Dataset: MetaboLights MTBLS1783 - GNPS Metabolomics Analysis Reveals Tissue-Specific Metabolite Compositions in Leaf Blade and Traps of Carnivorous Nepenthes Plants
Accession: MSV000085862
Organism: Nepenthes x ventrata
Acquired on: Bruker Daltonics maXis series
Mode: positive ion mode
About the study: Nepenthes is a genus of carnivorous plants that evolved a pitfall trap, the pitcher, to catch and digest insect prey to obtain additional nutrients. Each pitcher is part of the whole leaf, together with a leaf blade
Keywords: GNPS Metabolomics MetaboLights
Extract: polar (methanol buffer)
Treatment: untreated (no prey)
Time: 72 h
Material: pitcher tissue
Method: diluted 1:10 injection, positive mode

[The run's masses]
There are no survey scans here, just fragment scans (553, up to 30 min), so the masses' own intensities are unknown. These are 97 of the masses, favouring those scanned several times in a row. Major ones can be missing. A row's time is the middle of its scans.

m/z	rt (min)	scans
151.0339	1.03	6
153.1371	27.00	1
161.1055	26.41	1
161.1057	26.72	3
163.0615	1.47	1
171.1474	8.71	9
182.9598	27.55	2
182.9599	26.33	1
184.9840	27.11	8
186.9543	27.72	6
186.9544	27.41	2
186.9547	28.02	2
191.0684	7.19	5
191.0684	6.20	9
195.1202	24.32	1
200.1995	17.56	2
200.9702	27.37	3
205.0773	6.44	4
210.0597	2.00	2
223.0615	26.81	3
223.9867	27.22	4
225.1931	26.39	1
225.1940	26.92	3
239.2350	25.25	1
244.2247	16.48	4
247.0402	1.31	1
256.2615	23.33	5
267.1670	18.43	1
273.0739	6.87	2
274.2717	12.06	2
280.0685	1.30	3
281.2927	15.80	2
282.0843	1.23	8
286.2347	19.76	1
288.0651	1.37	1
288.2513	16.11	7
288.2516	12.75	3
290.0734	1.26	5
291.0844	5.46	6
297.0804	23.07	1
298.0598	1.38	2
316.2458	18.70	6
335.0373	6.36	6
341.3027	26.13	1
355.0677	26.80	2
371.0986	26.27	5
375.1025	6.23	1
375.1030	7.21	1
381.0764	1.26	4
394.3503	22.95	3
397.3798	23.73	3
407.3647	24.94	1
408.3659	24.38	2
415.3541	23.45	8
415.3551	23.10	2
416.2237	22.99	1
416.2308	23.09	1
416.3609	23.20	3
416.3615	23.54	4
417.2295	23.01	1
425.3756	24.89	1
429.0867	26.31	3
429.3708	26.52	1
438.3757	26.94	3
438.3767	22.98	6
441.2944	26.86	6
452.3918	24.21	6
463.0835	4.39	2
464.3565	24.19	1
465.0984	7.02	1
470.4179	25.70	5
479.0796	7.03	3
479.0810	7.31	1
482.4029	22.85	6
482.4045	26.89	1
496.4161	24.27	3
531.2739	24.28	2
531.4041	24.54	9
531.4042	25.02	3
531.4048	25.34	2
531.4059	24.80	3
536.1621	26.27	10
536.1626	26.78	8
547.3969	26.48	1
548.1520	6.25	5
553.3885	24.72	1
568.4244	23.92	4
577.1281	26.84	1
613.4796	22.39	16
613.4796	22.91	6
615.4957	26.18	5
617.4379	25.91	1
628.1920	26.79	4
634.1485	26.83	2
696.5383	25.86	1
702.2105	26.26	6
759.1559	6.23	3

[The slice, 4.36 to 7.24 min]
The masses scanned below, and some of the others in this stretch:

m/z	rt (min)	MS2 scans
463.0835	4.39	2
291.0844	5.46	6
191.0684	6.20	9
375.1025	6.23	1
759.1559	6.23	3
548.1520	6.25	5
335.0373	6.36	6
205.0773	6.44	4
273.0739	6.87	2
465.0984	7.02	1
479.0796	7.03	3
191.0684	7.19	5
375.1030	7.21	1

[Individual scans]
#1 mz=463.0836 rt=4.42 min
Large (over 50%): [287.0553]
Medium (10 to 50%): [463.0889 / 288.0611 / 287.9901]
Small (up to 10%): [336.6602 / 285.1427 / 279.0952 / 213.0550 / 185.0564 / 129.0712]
Composition C21H19O12+; not identified further. Estimated probability 0.99. Class: Flavonoids.
Structure candidates, most likely first:
  O=C(O)C1OC(Oc2cc3c(O)cc(O)cc3[o+]c2-c2ccc(O)c(O)c2)C(O)C(O)C1O as [M]+: 0.10
  O=C(O)C1OC(Oc2cc(O)c3cc(O)c(-c4ccc(O)c(O)c4)[o+]c3c2)C(O)C(O)C1O as [M]+: 0.05
  Luteolin 7-glucuronide, O=C(O)C1OC(Oc2cc(O)c3c(=O)cc(-c4ccc(O)c(O)c4)oc3c2)C(O)C(O)C1O as [M+H]+: 0.04
  other: 0.81
Assigned peaks:
  463.0889 = C21H19O12+ precursor
  287.0553 = C15H11O6+ (loss of C6H8O6)
  213.0550 = C13H9O3+

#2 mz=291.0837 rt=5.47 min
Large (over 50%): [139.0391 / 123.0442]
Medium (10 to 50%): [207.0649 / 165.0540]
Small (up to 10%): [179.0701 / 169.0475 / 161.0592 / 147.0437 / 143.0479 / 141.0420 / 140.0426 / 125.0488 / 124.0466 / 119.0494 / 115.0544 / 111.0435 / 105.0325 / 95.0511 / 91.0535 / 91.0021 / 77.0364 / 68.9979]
[M+H]+, C15H14O6, Oc1cc(O)c2c(c1)OC(c1ccc(O)c(O)c1)C(O)C2, epicatechin [level 2] Alternative with the same formula: 3`,4,4`,5,7-Pentahydroxyflavan (Oc1cc(O)c2c(c1)OC(c1ccc(O)c(O)c1)CC2O). Belongs to Flavonoids.
Assigned peaks:
  207.0649 = C11H11O4+ (loss of C4H4O2)
  179.0701 = C10H11O3+ (loss of C5H4O3)
  165.0540 = C9H9O3+ (loss of C6H6O3)
  161.0592 = C10H9O2+ (loss of C5H6O4)
  147.0437 = C9H7O2+ (loss of C6H8O4)
  143.0479 = C10H7O+ (loss of C5H8O5)
  139.0391 = C7H7O3+ (loss of C8H8O3)
  123.0442 = C7H7O2+ (loss of C8H8O4)
  119.0494 = C8H7O+ (loss of C7H8O5)
  115.0544 = C9H7+ (loss of C6H8O6)
  111.0435 = C6H7O2+ (loss of C9H8O4)
  105.0325 = C7H5O+ (loss of C8H10O5)
  91.0535 = C7H7+
  68.9979 = C3HO2+

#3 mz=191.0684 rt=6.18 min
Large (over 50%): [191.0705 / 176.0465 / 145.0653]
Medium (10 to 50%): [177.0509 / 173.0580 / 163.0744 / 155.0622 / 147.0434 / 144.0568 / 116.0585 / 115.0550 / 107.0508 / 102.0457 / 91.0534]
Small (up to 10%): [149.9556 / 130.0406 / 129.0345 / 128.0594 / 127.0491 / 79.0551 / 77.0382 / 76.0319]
Composition C11H11O3+; not identified further. Estimated probability 1.00.
Assigned peaks:
  191.0705 = C11H11O3+ precursor
  176.0465 = C10H8O3+•
  173.0580 = C11H9O2+ (loss of H2O)
  163.0744 = C10H11O2+ (loss of CO)
  147.0434 = C9H7O2+ (loss of C2H4O)
  145.0653 = C10H9O+ (loss of CH2O2)
  144.0568 = C10H8O+•
  115.0550 = C9H7+ (loss of C2H4O3)
  102.0457 = C8H6+•
  91.0534 = C7H7+ (loss of C4H4O3)
  79.0551 = C6H7+ (loss of C5H4O3)
  77.0382 = C6H5+ (loss of C5H6O3)

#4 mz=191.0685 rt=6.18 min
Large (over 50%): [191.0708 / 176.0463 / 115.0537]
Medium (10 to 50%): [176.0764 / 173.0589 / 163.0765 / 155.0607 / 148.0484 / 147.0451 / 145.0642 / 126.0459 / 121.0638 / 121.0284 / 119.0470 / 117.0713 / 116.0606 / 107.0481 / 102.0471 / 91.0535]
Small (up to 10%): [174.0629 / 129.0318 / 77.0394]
Composition C11H11O3+; not identified further. Estimated probability 1.00.
Assigned peaks:
  191.0708 = C11H11O3+ precursor
  176.0463 = C10H8O3+•
  173.0589 = C11H9O2+ (loss of H2O)
  145.0642 = C10H9O+ (loss of CH2O2)
  126.0459 = C10H6+•
  121.0638 = C8H9O+ (loss of C3H2O2)
  121.0284 = C7H5O2+ (loss of C4H6O)
  116.0606 = C9H8+•
  115.0537 = C9H7+ (loss of C2H4O3)
  107.0481 = C7H7O+ (loss of C4H4O2)
  102.0471 = C8H6+•
  91.0535 = C7H7+ (loss of C4H4O3)
  77.0394 = C6H5+ (loss of C5H6O3)

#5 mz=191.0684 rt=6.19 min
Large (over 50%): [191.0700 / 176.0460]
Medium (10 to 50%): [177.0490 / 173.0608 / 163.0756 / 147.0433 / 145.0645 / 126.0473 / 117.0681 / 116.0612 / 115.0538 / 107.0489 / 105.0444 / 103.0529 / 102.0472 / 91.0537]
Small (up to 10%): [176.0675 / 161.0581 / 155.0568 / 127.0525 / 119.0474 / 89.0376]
Composition C11H11O3+; not identified further. Estimated probability 1.00.
Assigned peaks:
  191.0700 = C11H11O3+ precursor
  176.0460 = C10H8O3+•
  163.0756 = C10H11O2+ (loss of CO)
  147.0433 = C9H7O2+ (loss of C2H4O)
  145.0645 = C10H9O+ (loss of CH2O2)
  126.0473 = C10H6+•
  116.0612 = C9H8+•
  115.0538 = C9H7+ (loss of C2H4O3)
  107.0489 = C7H7O+ (loss of C4H4O2)
  102.0472 = C8H6+•
  91.0537 = C7H7+ (loss of C4H4O3)
  89.0376 = C7H5+ (loss of C4H6O3)

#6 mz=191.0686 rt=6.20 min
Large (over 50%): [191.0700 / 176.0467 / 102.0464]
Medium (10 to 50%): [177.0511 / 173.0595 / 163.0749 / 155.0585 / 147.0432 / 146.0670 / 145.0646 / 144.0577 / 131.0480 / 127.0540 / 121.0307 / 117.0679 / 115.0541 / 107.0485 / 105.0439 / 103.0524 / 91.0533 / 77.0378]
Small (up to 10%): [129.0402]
Composition C11H11O3+; not identified further. Estimated probability 1.00.
Assigned peaks:
  191.0700 = C11H11O3+ precursor
  176.0467 = C10H8O3+•
  173.0595 = C11H9O2+ (loss of H2O)
  163.0749 = C10H11O2+ (loss of CO)
  147.0432 = C9H7O2+ (loss of C2H4O)
  145.0646 = C10H9O+ (loss of CH2O2)
  144.0577 = C10H8O+•
  131.0480 = C9H7O+ (loss of C2H4O2)
  127.0540 = C10H7+ (loss of CH2O2 + H2O)
  115.0541 = C9H7+ (loss of C2H4O3)
  107.0485 = C7H7O+ (loss of C4H4O2)
  102.0464 = C8H6+•
  91.0533 = C7H7+ (loss of C4H4O3)
  77.0378 = C6H5+ (loss of C5H6O3)

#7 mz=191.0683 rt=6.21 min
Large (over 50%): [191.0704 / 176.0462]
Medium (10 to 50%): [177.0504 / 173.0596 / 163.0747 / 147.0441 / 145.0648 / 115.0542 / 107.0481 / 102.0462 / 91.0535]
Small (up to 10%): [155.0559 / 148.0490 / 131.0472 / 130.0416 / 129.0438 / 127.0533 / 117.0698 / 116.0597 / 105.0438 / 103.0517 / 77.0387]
Composition C11H11O3+; not identified further. Estimated probability 1.00.
Assigned peaks:
  191.0704 = C11H11O3+ precursor
  176.0462 = C10H8O3+•
  173.0596 = C11H9O2+ (loss of H2O)
  163.0747 = C10H11O2+ (loss of CO)
  147.0441 = C9H7O2+ (loss of C2H4O)
  145.0648 = C10H9O+ (loss of CH2O2)
  127.0533 = C10H7+ (loss of CH2O2 + H2O)
  117.0698 = C9H9+ (loss of C2H2O3)
  115.0542 = C9H7+ (loss of C2H4O3)
  107.0481 = C7H7O+ (loss of C4H4O2)
  102.0462 = C8H6+•
  91.0535 = C7H7+ (loss of C4H4O3)
  77.0387 = C6H5+ (loss of C5H6O3)

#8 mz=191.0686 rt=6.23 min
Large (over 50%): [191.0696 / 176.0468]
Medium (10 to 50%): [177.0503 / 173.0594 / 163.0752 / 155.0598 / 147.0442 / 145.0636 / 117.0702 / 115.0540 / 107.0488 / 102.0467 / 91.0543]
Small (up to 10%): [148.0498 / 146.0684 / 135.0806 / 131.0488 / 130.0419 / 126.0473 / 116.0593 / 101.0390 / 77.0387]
Composition C11H11O3+; not identified further. Estimated probability 1.00.
Assigned peaks:
  191.0696 = C11H11O3+ precursor
  176.0468 = C10H8O3+•
  173.0594 = C11H9O2+ (loss of H2O)
  163.0752 = C10H11O2+ (loss of CO)
  147.0442 = C9H7O2+ (loss of C2H4O)
  145.0636 = C10H9O+ (loss of CH2O2)
  135.0806 = C9H11O+ (loss of C2O2)
  131.0488 = C9H7O+ (loss of C2H4O2)
  117.0702 = C9H9+ (loss of C2H2O3)
  115.0540 = C9H7+ (loss of C2H4O3)
  107.0488 = C7H7O+ (loss of C4H4O2)
  102.0467 = C8H6+•
  101.0390 = C8H5+ (loss of C3H6O3)
  91.0543 = C7H7+ (loss of C4H4O3)
  77.0387 = C6H5+ (loss of C5H6O3)

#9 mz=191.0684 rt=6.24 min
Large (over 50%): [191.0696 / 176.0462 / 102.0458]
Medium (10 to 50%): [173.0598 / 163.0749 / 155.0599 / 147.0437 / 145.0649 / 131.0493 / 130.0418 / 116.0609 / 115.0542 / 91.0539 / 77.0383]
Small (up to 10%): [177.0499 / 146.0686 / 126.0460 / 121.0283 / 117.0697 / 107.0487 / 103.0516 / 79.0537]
Composition C11H11O3+; not identified further. Estimated probability 1.00.
Assigned peaks:
  191.0696 = C11H11O3+ precursor
  176.0462 = C10H8O3+•
  173.0598 = C11H9O2+ (loss of H2O)
  163.0749 = C10H11O2+ (loss of CO)
  147.0437 = C9H7O2+ (loss of C2H4O)
  145.0649 = C10H9O+ (loss of CH2O2)
  131.0493 = C9H7O+ (loss of C2H4O2)
  130.0418 = C9H6O+•
  121.0283 = C7H5O2+ (loss of C4H6O)
  117.0697 = C9H9+ (loss of C2H2O3)
  116.0609 = C9H8+•
  115.0542 = C9H7+ (loss of C2H4O3)
  107.0487 = C7H7O+ (loss of C4H4O2)
  102.0458 = C8H6+•
  91.0539 = C7H7+ (loss of C4H4O3)
  79.0537 = C6H7+ (loss of C5H4O3)
  77.0383 = C6H5+ (loss of C5H6O3)

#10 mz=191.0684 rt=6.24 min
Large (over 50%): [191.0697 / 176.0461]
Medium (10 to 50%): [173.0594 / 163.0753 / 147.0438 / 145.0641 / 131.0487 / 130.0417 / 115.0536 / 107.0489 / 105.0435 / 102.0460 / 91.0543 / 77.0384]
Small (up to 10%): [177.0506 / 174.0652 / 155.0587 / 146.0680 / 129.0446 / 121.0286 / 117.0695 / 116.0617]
Composition C11H11O3+; not identified further. Estimated probability 1.00.
Assigned peaks:
  191.0697 = C11H11O3+ precursor
  176.0461 = C10H8O3+•
  173.0594 = C11H9O2+ (loss of H2O)
  163.0753 = C10H11O2+ (loss of CO)
  147.0438 = C9H7O2+ (loss of C2H4O)
  145.0641 = C10H9O+ (loss of CH2O2)
  131.0487 = C9H7O+ (loss of C2H4O2)
  130.0417 = C9H6O+•
  121.0286 = C7H5O2+ (loss of C4H6O)
  117.0695 = C9H9+ (loss of C2H2O3)
  115.0536 = C9H7+ (loss of C2H4O3)
  107.0489 = C7H7O+ (loss of C4H4O2)
  102.0460 = C8H6+•
  91.0543 = C7H7+ (loss of C4H4O3)
  77.0384 = C6H5+ (loss of C5H6O3)

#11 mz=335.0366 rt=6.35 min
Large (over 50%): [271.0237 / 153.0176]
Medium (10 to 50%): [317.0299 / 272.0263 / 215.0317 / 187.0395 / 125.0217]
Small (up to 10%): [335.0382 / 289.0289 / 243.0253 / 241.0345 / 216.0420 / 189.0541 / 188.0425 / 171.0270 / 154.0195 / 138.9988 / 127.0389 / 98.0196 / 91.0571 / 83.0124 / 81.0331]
Ion C15H11O9+, likely [M+H]+ of C15H10O9; structure open. Estimated probability 0.96.
Assigned peaks:
  335.0382 = C15H11O9+ precursor
  317.0299 = C15H9O8+ (loss of H2O)
  189.0541 = C11H9O3+ (loss of C4H2O6)
  187.0395 = C11H7O3+ (loss of C4H4O6)
  153.0176 = C7H5O4+ (loss of C8H6O5)
  83.0124 = C4H3O2+
  81.0331 = C5H5O+

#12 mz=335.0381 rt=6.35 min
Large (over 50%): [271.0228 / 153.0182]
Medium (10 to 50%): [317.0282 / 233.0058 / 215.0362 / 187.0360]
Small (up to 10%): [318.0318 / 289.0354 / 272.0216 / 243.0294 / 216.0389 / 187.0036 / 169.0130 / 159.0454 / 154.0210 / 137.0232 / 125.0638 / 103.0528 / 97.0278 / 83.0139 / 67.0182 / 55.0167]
Ion C15H11O9+, likely [M+H]+ of C15H10O9; structure open. Estimated probability 0.95.
Assigned peaks:
  317.0282 = C15H9O8+ (loss of H2O)
  289.0354 = C14H9O7+ (loss of CH2O2)
  243.0294 = C13H7O5+ (loss of C2H4O4)
  169.0130 = C7H5O5+ (loss of C8H6O4)
  153.0182 = C7H5O4+ (loss of C8H6O5)
  137.0232 = C7H5O3+ (loss of C8H6O6)
  103.0528 = C8H7+
  97.0278 = C5H5O2+
  67.0182 = C4H3O+
  55.0167 = C3H3O+

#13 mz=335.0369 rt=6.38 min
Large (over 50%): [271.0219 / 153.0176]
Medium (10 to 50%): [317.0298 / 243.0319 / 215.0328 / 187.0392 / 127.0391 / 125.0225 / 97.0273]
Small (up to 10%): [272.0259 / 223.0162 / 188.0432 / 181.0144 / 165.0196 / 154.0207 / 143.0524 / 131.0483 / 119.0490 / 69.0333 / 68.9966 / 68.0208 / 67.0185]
Ion C15H11O9+, likely [M+H]+ of C15H10O9; structure open. Estimated probability 0.97.
Assigned peaks:
  317.0298 = C15H9O8+ (loss of H2O)
  215.0328 = C12H7O4+ (loss of C3H4O5)
  187.0392 = C11H7O3+ (loss of C4H4O6)
  153.0176 = C7H5O4+ (loss of C8H6O5)
  131.0483 = C9H7O+
  125.0225 = C6H5O3+
  97.0273 = C5H5O2+
  69.0333 = C4H5O+
  68.9966 = C3HO2+

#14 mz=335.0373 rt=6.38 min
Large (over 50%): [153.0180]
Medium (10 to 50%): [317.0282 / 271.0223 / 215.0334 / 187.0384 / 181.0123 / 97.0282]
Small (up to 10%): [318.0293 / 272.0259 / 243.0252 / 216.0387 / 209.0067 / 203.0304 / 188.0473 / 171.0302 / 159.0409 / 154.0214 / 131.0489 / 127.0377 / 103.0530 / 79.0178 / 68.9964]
Ion C15H11O9+, likely [M+H]+ of C15H10O9; structure open. Estimated probability 0.99.
Assigned peaks:
  317.0282 = C15H9O8+ (loss of H2O)
  215.0334 = C12H7O4+ (loss of C3H4O5)
  187.0384 = C11H7O3+ (loss of C4H4O6)
  181.0123 = C8H5O5+ (loss of C7H6O4)
  153.0180 = C7H5O4+ (loss of C8H6O5)
  131.0489 = C9H7O+
  97.0282 = C5H5O2+
  79.0178 = C5H3O+

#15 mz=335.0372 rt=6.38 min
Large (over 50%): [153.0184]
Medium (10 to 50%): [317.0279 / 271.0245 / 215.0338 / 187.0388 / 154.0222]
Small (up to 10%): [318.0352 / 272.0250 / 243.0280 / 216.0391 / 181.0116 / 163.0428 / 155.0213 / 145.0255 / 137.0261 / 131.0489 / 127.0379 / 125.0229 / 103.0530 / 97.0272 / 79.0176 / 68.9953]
Ion C15H11O9+, likely [M+H]+ of C15H10O9; structure open. Estimated probability 0.97.
Assigned peaks:
  317.0279 = C15H9O8+ (loss of H2O)
  243.0280 = C13H7O5+ (loss of C2H4O4)
  215.0338 = C12H7O4+ (loss of C3H4O5)
  187.0388 = C11H7O3+ (loss of C4H4O6)
  153.0184 = C7H5O4+ (loss of C8H6O5)
  131.0489 = C9H7O+
  125.0229 = C6H5O3+
  103.0530 = C8H7+
  97.0272 = C5H5O2+

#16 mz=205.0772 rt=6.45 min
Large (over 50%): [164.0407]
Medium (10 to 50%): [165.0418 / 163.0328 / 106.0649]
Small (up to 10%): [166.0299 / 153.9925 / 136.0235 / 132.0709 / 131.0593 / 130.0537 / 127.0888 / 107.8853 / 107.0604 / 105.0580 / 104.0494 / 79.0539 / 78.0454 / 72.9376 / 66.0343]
Ion C11H13N2S+, likely [M+H]+ of C11H12N2S; structure open. Estimated probability 0.96.
Structure candidates for C11H12N2S [M+H]+, most likely first:
  6-methyl-2-prop-2-enylsulfanyl-1H-benzimidazole, C=CCSc1nc2ccc(C)cc2[nH]1: 0.21
  4-methyl-2-prop-2-enylsulfanyl-1H-benzimidazole, C=CCSc1nc2c(C)cccc2[nH]1: 0.04
  other: 0.75
Assigned peaks:
  164.0407 = C8H8N2S+•
  163.0328 = C8H7N2S+ (loss of C3H6)
  131.0593 = C8H7N2+ (loss of C3H6S)
  106.0649 = C7H8N+ (loss of C4H5NS)
  104.0494 = C7H6N+ (loss of C4H7NS)
  79.0539 = C6H7+ (loss of C5H6N2S)
  66.0343 = C4H4N+ (loss of C7H9NS)

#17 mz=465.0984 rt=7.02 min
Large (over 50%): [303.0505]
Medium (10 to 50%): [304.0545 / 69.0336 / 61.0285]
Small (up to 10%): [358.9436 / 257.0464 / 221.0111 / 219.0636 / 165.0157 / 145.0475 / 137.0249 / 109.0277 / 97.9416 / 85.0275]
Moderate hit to Isoquercitroside, c1(OC2OC(C(O)CO)C(O)C2O)c(-c2ccc(O)c(O)c2)oc2cc(O)cc(O)c2c1=O; C21H20O12 as [M+H]+. The formula is firmer than the structure.
Assigned peaks:
  303.0505 = C15H11O7+ (loss of C6H10O5)
  109.0277 = C6H5O2+
  85.0275 = C4H5O2+
  69.0336 = C4H5O+
  61.0285 = C2H5O2+

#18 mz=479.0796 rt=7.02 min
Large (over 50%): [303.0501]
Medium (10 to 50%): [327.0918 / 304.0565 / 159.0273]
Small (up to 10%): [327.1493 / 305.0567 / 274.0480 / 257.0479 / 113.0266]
[M+H]+ of C21H18O13: Quercetin-3-O-glucuronide, O=C(O)C1OC(Oc2c(-c3ccc(O)c(O)c3)oc3cc(O)cc(O)c3c2=O)C(O)C(O)C1O, or an isomer much like it. Estimated probability 0.94. Class: Flavonoids.
Structure candidates for C21H18O13 [M+H]+, most likely first:
  Quercetin-3-O-glucuronide, O=C(O)C1OC(Oc2c(-c3ccc(O)c(O)c3)oc3cc(O)cc(O)c3c2=O)C(O)C(O)C1O: 0.30
  other: 0.70
Assigned peaks:
  304.0565 = C15H12O7+•
  303.0501 = C15H11O7+ (loss of C6H8O6)
  159.0273 = C6H7O5+

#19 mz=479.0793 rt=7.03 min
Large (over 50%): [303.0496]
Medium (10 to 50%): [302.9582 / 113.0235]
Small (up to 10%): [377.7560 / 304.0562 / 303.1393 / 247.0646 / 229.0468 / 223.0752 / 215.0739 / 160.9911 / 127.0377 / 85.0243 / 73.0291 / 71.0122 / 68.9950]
[M+H]+ of C21H18O13. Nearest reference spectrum Quercetin-3-O-glucuronide, O=C(O)C1OC(Oc2c(-c3ccc(O)c(O)c3)oc3cc(O)cc(O)c3c2=O)C(O)C(O)C1O; the fit is partial, so an isomer is as likely. Class: Flavonoids.
Assigned peaks:
  303.0496 = C15H11O7+ (loss of C6H8O6)
  113.0235 = C5H5O3+
  73.0291 = C3H5O2+
  71.0122 = C3H3O2+

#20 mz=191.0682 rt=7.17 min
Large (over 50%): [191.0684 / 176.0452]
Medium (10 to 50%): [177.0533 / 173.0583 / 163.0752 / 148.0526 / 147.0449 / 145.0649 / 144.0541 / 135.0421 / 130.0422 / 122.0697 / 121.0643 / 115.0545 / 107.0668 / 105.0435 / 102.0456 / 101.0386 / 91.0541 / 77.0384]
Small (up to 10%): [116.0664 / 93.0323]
Composition C11H11O3+; not identified further. Estimated probability 1.00.
Assigned peaks:
  191.0684 = C11H11O3+ precursor
  177.0533 = C10H9O3+ (loss of CH2)
  176.0452 = C10H8O3+•
  173.0583 = C11H9O2+ (loss of H2O)
  163.0752 = C10H11O2+ (loss of CO)
  148.0526 = C9H8O2+•
  147.0449 = C9H7O2+ (loss of C2H4O)
  145.0649 = C10H9O+ (loss of CH2O2)
  130.0422 = C9H6O+•
  121.0643 = C8H9O+ (loss of C3H2O2)
  115.0545 = C9H7+ (loss of C2H4O3)
  102.0456 = C8H6+•
  101.0386 = C8H5+ (loss of C3H6O3)
  93.0323 = C6H5O+ (loss of C5H6O2)
  91.0541 = C7H7+ (loss of C4H4O3)
  77.0384 = C6H5+ (loss of C5H6O3)

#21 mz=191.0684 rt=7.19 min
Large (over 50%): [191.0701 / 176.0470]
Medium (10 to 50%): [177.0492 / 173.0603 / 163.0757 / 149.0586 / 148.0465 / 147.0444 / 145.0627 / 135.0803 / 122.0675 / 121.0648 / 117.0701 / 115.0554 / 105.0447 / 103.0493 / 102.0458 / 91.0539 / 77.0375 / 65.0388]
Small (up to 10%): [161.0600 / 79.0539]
Composition C11H11O3+; not identified further. Estimated probability 1.00.
Assigned peaks:
  191.0701 = C11H11O3+ precursor
  176.0470 = C10H8O3+•
  173.0603 = C11H9O2+ (loss of H2O)
  163.0757 = C10H11O2+ (loss of CO)
  161.0600 = C10H9O2+ (loss of CH2O)
  149.0586 = C9H9O2+ (loss of C2H2O)
  147.0444 = C9H7O2+ (loss of C2H4O)
  135.0803 = C9H11O+ (loss of C2O2)
  121.0648 = C8H9O+ (loss of C3H2O2)
  117.0701 = C9H9+ (loss of C2H2O3)
  102.0458 = C8H6+•
  91.0539 = C7H7+ (loss of C4H4O3)
  79.0539 = C6H7+ (loss of C5H4O3)
  77.0375 = C6H5+ (loss of C5H6O3)
  65.0388 = C5H5+ (loss of C6H6O3)

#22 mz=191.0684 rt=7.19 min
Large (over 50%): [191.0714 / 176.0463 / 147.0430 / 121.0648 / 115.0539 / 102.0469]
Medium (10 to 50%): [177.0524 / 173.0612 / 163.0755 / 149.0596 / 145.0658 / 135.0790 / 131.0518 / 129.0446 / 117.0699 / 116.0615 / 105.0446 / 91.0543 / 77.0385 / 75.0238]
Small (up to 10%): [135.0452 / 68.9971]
Composition C11H11O3+; not identified further. Estimated probability 1.00.
Assigned peaks:
  191.0714 = C11H11O3+ precursor
  176.0463 = C10H8O3+•
  163.0755 = C10H11O2+ (loss of CO)
  149.0596 = C9H9O2+ (loss of C2H2O)
  147.0430 = C9H7O2+ (loss of C2H4O)
  135.0790 = C9H11O+ (loss of C2O2)
  121.0648 = C8H9O+ (loss of C3H2O2)
  117.0699 = C9H9+ (loss of C2H2O3)
  116.0615 = C9H8+•
  115.0539 = C9H7+ (loss of C2H4O3)
  102.0469 = C8H6+•
  91.0543 = C7H7+ (loss of C4H4O3)
  77.0385 = C6H5+ (loss of C5H6O3)
  68.9971 = C3HO2+ (loss of C8H10O)

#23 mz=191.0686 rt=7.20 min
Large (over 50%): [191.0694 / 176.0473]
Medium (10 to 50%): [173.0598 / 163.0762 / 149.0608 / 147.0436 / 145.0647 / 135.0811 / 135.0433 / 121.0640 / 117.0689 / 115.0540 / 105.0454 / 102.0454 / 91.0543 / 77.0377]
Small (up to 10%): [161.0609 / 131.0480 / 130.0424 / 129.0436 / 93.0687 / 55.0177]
Composition C11H11O3+; not identified further. Estimated probability 1.00.
Assigned peaks:
  191.0694 = C11H11O3+ precursor
  176.0473 = C10H8O3+•
  173.0598 = C11H9O2+ (loss of H2O)
  163.0762 = C10H11O2+ (loss of CO)
  147.0436 = C9H7O2+ (loss of C2H4O)
  145.0647 = C10H9O+ (loss of CH2O2)
  135.0811 = C9H11O+ (loss of C2O2)
  135.0433 = C8H7O2+ (loss of C3H4O)
  131.0480 = C9H7O+ (loss of C2H4O2)
  121.0640 = C8H9O+ (loss of C3H2O2)
  117.0689 = C9H9+ (loss of C2H2O3)
  115.0540 = C9H7+ (loss of C2H4O3)
  102.0454 = C8H6+•
  93.0687 = C7H9+ (loss of C4H2O3)
  91.0543 = C7H7+ (loss of C4H4O3)
  77.0377 = C6H5+ (loss of C5H6O3)
  55.0177 = C3H3O+ (loss of C8H8O2)

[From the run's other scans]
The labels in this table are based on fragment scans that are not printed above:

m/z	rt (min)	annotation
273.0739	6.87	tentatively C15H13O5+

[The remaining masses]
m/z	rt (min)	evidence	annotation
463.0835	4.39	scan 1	C21H19O12+
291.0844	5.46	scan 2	putatively epicatechin or an isomer, C15H14O6 [M+H]+
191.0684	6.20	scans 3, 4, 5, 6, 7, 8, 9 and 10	C11H11O3+
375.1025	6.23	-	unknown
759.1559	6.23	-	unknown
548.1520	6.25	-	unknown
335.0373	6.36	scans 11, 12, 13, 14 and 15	probably C15H10O9 [M+H]+
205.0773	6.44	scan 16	probably C11H12N2S [M+H]+
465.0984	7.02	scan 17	tentatively Isoquercitroside or an isomer, C21H20O12 [M+H]+
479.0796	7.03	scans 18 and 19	Quercetin-3-O-glucuronide or an isomer, C21H18O13 [M+H]+
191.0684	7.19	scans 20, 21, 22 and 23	C11H11O3+
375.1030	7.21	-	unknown